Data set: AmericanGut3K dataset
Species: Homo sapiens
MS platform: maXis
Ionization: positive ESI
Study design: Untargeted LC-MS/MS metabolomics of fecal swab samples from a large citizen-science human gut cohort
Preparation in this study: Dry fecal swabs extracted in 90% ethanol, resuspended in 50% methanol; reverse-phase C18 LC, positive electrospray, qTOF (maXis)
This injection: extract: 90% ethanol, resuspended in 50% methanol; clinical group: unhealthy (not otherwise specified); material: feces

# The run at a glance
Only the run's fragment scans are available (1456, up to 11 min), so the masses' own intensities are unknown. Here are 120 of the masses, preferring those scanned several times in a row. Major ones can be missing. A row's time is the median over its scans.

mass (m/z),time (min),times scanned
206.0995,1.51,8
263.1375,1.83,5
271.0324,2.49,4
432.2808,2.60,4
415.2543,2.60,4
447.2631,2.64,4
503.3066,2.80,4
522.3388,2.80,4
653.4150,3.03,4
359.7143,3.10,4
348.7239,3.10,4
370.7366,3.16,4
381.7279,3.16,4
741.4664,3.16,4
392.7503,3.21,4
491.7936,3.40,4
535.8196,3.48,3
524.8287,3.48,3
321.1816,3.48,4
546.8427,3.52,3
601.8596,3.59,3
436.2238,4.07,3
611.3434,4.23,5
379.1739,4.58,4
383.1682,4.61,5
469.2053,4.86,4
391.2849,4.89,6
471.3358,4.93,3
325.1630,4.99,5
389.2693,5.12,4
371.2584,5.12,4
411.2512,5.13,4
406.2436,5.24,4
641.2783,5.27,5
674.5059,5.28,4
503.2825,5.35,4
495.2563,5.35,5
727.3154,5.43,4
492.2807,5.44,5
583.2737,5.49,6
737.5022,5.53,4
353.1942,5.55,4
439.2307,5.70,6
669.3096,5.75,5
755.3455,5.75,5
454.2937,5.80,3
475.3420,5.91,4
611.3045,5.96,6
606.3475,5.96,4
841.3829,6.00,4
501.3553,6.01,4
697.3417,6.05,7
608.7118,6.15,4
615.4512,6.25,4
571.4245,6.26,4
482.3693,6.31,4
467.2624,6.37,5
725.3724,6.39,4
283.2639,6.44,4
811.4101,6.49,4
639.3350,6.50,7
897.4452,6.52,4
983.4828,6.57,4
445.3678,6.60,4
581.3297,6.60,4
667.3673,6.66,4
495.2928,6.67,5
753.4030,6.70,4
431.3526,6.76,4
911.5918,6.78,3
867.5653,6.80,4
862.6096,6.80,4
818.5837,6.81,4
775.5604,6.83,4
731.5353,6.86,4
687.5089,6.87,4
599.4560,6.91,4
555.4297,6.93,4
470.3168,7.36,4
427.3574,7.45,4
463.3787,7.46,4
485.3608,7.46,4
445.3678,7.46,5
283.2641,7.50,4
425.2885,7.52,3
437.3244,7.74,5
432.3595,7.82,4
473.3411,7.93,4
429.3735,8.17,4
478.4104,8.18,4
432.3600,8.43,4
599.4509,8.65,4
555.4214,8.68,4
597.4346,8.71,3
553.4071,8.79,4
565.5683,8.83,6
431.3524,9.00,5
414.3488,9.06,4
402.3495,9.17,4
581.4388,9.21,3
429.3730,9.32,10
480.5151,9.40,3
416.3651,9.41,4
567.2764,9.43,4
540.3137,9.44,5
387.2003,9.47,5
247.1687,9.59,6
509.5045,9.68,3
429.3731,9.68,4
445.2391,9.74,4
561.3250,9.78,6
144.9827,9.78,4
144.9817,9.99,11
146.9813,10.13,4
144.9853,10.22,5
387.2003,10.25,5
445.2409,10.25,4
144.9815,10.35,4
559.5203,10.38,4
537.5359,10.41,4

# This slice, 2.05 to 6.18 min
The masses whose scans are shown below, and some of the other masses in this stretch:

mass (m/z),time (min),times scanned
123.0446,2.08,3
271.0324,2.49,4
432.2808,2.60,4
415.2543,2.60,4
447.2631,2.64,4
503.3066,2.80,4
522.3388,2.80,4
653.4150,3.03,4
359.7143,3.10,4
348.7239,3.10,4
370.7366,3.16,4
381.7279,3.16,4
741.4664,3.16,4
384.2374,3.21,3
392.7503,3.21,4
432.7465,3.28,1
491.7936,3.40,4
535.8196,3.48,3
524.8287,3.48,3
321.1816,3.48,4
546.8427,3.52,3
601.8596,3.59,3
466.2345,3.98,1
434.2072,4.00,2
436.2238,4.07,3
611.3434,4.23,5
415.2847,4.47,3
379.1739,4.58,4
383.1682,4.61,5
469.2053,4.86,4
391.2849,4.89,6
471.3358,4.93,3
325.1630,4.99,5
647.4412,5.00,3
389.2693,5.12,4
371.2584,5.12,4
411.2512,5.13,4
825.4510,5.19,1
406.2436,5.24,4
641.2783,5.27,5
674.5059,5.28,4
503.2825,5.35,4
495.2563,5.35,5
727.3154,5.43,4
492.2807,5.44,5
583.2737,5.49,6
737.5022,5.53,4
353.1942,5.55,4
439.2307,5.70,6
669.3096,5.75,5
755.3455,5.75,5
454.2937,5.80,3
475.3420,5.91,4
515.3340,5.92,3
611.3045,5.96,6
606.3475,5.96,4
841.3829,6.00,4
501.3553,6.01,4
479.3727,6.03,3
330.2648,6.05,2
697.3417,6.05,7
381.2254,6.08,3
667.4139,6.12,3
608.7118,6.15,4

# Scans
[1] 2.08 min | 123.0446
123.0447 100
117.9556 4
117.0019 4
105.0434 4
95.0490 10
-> Tentative composition C7H7O2+.

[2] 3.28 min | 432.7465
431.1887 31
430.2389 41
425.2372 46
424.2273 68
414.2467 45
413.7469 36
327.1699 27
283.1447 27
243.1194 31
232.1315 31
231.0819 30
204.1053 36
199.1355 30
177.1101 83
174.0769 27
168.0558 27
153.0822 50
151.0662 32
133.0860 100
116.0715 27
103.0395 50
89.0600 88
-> Low-mass fragments fit 133.0860 C6H13O3+, 103.0395 C4H7O3+, 89.0600 C4H9O2+. No confident formula. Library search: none.

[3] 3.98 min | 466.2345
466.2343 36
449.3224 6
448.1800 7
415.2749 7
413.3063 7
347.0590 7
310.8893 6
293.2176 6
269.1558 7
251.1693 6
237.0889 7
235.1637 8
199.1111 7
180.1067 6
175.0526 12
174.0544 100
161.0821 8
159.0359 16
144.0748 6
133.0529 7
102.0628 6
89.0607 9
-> Tentative composition C26H32N3O5+. Estimated probability 0.60.
Annotated peaks:
  466.2343 = C26H32N3O5+ (precursor)
  235.1637 = C10H23N2O4+
  199.1111 = C14H15O+
  174.0544 = C10H8NO2+

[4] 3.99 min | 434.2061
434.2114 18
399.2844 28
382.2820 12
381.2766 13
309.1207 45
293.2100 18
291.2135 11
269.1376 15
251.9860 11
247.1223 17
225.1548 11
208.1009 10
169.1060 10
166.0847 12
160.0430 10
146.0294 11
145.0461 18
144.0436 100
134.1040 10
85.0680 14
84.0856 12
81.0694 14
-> C25H28N3O4+; most likely C25H27N3O4 as [M+H]+. No structure assigned. This scan alone may not settle the call. Estimated probability 0.74.
Annotated peaks:
  434.2114 = C25H28N3O4+ (precursor)
  309.1207 = C18H17N2O3+
  269.1376 = C12H19N3O4+•
  247.1223 = C17H15N2+
  144.0436 = C9H6NO+
  81.0694 = C6H9+

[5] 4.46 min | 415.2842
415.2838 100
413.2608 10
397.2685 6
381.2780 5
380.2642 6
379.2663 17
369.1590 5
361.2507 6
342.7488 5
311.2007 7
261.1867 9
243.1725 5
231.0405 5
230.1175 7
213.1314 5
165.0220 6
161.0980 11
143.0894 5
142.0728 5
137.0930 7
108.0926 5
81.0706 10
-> Tentative composition C26H39O4+.

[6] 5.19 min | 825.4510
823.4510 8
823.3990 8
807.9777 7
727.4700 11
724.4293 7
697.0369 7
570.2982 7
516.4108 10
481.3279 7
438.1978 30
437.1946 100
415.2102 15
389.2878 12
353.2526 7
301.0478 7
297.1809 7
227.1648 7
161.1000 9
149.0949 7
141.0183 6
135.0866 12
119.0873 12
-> Precursor loses H3PO4 to 727.4700. No confident formula. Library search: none.

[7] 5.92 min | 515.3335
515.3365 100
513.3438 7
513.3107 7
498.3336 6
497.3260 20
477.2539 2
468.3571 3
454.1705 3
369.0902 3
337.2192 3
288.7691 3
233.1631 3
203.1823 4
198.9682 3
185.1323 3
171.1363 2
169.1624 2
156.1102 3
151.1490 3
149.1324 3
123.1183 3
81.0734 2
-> Tentative composition C29H48NaO6+.

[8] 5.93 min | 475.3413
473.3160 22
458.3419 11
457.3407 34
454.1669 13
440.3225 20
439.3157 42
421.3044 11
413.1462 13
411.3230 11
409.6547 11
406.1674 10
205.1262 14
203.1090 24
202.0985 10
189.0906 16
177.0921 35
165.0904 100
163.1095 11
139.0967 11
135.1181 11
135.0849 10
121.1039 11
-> Tentative composition C29H47O5+.

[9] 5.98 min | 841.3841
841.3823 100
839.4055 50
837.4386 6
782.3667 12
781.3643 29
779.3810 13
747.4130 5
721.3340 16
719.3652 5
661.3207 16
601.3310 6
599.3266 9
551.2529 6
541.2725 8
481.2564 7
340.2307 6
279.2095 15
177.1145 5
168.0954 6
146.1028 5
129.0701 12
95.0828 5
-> Tentative composition C41H54N8NaO10+. This scan alone may not settle the call. Estimated probability 0.79.
Annotated peaks:
  841.3823 = C41H54N8NaO10+ (precursor)
  779.3810 = C40H52N8NaO7+ loss of CH2O3
  661.3207 = C35H42N8NaO4+
  129.0701 = C10H9+

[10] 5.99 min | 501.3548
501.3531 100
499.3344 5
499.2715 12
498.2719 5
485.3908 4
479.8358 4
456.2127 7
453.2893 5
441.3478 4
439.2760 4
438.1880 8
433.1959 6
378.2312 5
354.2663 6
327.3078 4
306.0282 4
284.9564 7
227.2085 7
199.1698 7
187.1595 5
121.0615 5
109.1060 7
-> The ion is C29H50NaO5+. This ion alone may not settle the call.

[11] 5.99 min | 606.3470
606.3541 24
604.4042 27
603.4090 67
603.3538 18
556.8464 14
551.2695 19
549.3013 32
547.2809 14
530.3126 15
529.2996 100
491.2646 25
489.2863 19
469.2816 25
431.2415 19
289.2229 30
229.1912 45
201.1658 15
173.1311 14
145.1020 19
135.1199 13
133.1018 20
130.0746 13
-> The ion is C29H52NO12+. This scan alone may not settle the call.

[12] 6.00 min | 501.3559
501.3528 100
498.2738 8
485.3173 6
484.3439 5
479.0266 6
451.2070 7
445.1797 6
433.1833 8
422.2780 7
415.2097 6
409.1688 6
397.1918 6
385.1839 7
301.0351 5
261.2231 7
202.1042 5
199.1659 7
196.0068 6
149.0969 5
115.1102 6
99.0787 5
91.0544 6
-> Tentative composition C29H50NaO5+. This ion alone may not settle the call.

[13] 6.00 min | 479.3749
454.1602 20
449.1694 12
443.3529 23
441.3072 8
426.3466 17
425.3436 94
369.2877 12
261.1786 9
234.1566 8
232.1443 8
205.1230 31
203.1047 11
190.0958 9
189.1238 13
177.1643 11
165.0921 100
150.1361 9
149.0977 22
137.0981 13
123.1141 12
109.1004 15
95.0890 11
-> The ion is C29H51O5+. This scan alone may not settle the call.

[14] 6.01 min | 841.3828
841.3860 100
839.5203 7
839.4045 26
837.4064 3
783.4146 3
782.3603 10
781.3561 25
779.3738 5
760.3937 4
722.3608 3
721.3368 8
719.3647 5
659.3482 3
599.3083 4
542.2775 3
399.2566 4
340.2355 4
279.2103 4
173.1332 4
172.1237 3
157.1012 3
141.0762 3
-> Tentative composition C41H54N8NaO10+. This scan alone may not settle the call. Estimated probability 0.77.
Annotated peaks:
  841.3860 = C41H54N8NaO10+ (precursor)
  781.3561 = C40H50N6NaO9+ loss of CH4N2O
  279.2103 = C21H27+
  173.1332 = C13H17+
  172.1237 = C13H16+•
  157.1012 = C12H13+
  141.0762 = C5H9N4O+

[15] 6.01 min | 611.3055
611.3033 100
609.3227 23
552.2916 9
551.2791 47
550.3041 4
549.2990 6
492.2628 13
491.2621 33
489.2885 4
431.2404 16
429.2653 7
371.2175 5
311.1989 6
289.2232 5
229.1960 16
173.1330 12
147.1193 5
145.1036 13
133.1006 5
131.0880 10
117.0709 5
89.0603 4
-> C29H48NaO12+; most likely C29H48O12 as [M+Na]+. No structure assigned. This scan alone may not settle the call. Estimated probability 0.79.
Annotated peaks:
  611.3033 = C29H48NaO12+ (precursor)
  551.2791 = C27H44NaO10+ loss of C2H4O2
  549.2990 = C28H46NaO9+ loss of CH2O3
  489.2885 = C21H45O12+
  431.2404 = C23H36NaO6+
  429.2653 = C26H37O5+
  371.2175 = C21H32NaO4+
  229.1960 = C17H25+
  173.1330 = C13H17+
  133.1006 = C10H13+
  89.0603 = C4H9O2+

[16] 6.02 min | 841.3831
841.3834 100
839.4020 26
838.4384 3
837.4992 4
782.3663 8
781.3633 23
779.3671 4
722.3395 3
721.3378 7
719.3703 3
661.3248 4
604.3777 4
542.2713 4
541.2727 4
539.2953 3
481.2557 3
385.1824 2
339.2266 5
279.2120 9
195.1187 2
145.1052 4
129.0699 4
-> Tentative composition C41H54N8NaO10+. This scan alone may not settle the call. Estimated probability 0.77.
Annotated peaks:
  841.3834 = C41H54N8NaO10+ (precursor)
  781.3633 = C39H50N8NaO8+ loss of C2H4O2
  279.2120 = C10H27N6O3+
  129.0699 = C10H9+

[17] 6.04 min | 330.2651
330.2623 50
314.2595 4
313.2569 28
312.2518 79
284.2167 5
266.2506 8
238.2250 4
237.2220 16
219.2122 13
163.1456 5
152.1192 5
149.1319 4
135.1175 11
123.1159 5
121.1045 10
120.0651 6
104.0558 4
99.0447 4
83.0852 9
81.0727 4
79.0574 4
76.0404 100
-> The ion is C18H36NO4+. This scan alone may not settle the call.

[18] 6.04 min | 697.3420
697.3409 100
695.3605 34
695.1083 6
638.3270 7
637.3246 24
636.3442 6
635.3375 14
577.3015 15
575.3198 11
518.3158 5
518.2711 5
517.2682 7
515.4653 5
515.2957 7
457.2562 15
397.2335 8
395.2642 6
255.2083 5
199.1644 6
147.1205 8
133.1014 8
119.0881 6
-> Tentative composition C33H54NaO14+. This scan alone may not settle the call. Estimated probability 0.80.
Annotated peaks:
  697.3409 = C33H54NaO14+ (precursor)
  637.3246 = C33H49O12+
  636.3442 = C32H53NaO11+•
  635.3375 = C32H52NaO11+ loss of CH2O3
  577.3015 = C31H45O10+
  515.2957 = C28H44NaO7+
  457.2562 = C25H38NaO6+
  397.2335 = C23H34NaO4+
  395.2642 = C19H39O8+
  133.1014 = C10H13+

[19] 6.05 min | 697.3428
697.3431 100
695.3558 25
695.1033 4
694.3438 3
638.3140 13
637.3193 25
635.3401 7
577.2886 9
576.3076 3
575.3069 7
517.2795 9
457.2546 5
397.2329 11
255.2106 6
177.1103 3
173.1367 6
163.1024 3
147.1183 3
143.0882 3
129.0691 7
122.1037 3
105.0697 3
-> Tentative composition C33H54NaO14+. This scan alone may not settle the call. Estimated probability 0.81.
Annotated peaks:
  697.3431 = C33H54NaO14+ (precursor)
  637.3193 = C31H50NaO12+ loss of C2H4O2
  635.3401 = C32H52NaO11+ loss of CH2O3
  575.3069 = C28H47O12+
  517.2795 = C27H42NaO8+
  457.2546 = C25H38NaO6+
  397.2329 = C23H34NaO4+
  255.2106 = C19H27+
  129.0691 = C10H9+
  105.0697 = C8H9+

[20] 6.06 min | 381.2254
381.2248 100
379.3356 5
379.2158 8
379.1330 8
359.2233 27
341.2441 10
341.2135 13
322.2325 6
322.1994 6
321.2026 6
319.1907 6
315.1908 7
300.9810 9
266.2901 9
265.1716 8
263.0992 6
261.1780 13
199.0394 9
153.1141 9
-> Tentative composition C19H34NaO6+. This scan alone may not settle the call.

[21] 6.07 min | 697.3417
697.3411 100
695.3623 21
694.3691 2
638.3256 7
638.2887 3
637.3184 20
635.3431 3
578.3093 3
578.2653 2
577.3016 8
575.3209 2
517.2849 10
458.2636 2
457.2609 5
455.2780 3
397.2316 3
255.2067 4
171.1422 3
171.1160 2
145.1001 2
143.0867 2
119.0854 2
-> Tentative composition C33H54NaO14+. This scan alone may not settle the call. Estimated probability 0.81.
Annotated peaks:
  697.3411 = C33H54NaO14+ (precursor)
  638.2887 = C30H47NaO13+•
  637.3184 = C31H50NaO12+ loss of C2H4O2
  578.3093 = C31H46O10+•
  577.3016 = C31H45O10+
  517.2849 = C22H45O13+
  457.2609 = C20H41O11+
  455.2780 = C26H40NaO5+
  397.2316 = C23H34NaO4+
  171.1160 = C13H15+
  145.1001 = C11H13+
  119.0854 = C9H11+

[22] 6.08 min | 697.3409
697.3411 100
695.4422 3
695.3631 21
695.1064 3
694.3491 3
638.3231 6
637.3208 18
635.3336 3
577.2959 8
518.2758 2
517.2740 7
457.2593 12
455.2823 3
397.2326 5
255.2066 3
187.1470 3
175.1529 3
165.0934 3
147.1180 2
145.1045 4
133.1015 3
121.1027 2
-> Tentative composition C33H54NaO14+. This scan alone may not settle the call.

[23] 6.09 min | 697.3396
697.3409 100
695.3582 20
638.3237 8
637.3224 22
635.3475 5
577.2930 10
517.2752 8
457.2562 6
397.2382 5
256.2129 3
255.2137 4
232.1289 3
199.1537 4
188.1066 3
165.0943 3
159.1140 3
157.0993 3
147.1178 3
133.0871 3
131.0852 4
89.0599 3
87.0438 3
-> Tentative composition C33H54NaO14+. This scan alone may not settle the call.

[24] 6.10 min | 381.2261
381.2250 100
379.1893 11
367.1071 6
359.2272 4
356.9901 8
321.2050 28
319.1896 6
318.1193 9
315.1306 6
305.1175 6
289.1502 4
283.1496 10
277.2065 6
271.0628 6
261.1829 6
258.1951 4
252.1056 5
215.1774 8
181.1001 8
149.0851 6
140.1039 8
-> Tentative composition C19H34NaO6+. This scan alone may not settle the call.

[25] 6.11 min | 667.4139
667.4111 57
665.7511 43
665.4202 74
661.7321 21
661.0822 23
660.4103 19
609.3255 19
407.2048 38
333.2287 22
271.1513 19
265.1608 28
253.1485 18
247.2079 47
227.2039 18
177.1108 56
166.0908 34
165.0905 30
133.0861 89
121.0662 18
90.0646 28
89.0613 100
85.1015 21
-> Low-mass fragments fit 133.0861 C6H13O3+, 85.1015 C6H13+. No confident formula. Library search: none.

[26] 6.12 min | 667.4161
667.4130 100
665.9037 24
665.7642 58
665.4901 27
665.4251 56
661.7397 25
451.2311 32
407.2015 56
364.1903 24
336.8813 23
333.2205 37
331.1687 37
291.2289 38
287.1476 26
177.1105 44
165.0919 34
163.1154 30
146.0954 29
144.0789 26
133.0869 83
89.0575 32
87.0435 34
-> Low-mass fragments fit 146.0954 C10H12N+, 87.0435 C4H7O2+. No confident formula. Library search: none.

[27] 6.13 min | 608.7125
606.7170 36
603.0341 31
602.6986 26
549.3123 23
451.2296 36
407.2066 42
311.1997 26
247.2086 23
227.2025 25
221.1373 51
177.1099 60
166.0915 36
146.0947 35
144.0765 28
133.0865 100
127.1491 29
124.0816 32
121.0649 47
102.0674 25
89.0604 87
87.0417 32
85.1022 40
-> Low-mass fragments fit 133.0865 C6H13O3+, 121.0649 C8H9O+, 89.0604 C4H9O2+. No confident formula. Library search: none.

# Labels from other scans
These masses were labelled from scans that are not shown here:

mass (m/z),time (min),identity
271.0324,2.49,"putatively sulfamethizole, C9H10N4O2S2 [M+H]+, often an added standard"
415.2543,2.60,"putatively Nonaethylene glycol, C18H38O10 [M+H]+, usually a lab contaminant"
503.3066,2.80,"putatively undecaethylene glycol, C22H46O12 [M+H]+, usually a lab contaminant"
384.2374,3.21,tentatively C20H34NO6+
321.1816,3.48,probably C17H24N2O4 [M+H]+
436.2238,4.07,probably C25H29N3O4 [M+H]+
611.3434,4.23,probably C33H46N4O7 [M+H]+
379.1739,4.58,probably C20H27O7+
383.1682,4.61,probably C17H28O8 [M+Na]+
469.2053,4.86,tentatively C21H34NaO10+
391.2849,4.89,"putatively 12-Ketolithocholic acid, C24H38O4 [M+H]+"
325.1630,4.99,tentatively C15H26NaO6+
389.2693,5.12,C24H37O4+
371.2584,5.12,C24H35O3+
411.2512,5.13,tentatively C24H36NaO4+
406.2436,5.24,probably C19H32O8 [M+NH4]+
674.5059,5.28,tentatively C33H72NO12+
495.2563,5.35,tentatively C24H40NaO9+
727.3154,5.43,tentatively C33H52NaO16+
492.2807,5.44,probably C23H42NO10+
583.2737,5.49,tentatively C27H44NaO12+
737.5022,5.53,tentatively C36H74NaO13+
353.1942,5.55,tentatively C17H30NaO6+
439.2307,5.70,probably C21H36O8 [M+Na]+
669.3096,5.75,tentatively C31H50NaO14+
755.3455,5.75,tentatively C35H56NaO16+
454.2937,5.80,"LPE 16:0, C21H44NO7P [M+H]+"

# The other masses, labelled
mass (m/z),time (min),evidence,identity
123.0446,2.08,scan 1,tentatively C7H7O2+
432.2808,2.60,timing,"probably [M+NH4]+ of the molecule that gives 415.2543 (putatively Nonaethylene glycol), usually a lab contaminant"
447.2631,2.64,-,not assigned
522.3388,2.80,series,"likely an ethoxylated polymer, one of a series with steps of C2H4O"
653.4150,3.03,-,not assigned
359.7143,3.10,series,"likely an ethoxylated polymer, one of a series with steps of C2H4O"
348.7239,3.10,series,"likely an ethoxylated polymer, one of a series with steps of C2H4O"
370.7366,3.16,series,"likely an ethoxylated polymer, one of a series with steps of C2H4O"
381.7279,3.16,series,"likely an ethoxylated polymer, one of a series with steps of C2H4O"
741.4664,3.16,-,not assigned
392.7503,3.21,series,"likely an ethoxylated polymer, one of a series with steps of C2H4O"
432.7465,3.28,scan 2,not assigned
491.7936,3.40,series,"likely an ethoxylated polymer, one of a series with steps of C2H4O"
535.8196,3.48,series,"likely an ethoxylated polymer, one of a series with steps of C2H4O"
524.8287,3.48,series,"likely an ethoxylated polymer, one of a series with steps of C2H4O"
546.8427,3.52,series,"likely an ethoxylated polymer, one of a series with steps of C2H4O"
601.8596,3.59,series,"likely an ethoxylated polymer, one of a series with steps of C2H4O"
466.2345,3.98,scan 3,tentatively C26H32N3O5+
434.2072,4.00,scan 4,probably C25H27N3O4 [M+H]+
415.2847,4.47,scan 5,tentatively C26H39O4+
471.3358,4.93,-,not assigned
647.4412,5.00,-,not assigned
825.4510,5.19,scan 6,not assigned
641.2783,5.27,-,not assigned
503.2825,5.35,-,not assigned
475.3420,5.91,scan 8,tentatively C29H47O5+
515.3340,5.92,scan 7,tentatively C29H48NaO6+
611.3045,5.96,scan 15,probably C29H48O12 [M+Na]+
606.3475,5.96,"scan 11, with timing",probably [M+NH4]+ of the molecule that gives 611.3045 (C29H48O12)
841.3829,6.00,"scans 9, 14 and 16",tentatively C41H54N8NaO10+
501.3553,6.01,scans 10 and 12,probably C29H50NaO5+
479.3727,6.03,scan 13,probably C29H51O5+
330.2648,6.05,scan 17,probably C18H36NO4+
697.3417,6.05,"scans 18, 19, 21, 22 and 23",tentatively C33H54NaO14+
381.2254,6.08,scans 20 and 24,tentatively C19H34NaO6+
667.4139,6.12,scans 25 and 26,not assigned
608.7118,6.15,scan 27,not assigned

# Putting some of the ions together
- At 2.60 min, 2 masses probably come from one molecule, putatively Nonaethylene glycol (C18H38O10), usually a lab contaminant: 415.2543 [M+H]+ and 432.2808 [M+NH4]+.
- At 5.96 min, 2 masses probably come from one molecule, C29H48O12: 611.3045 [M+Na]+ and 606.3475 [M+NH4]+.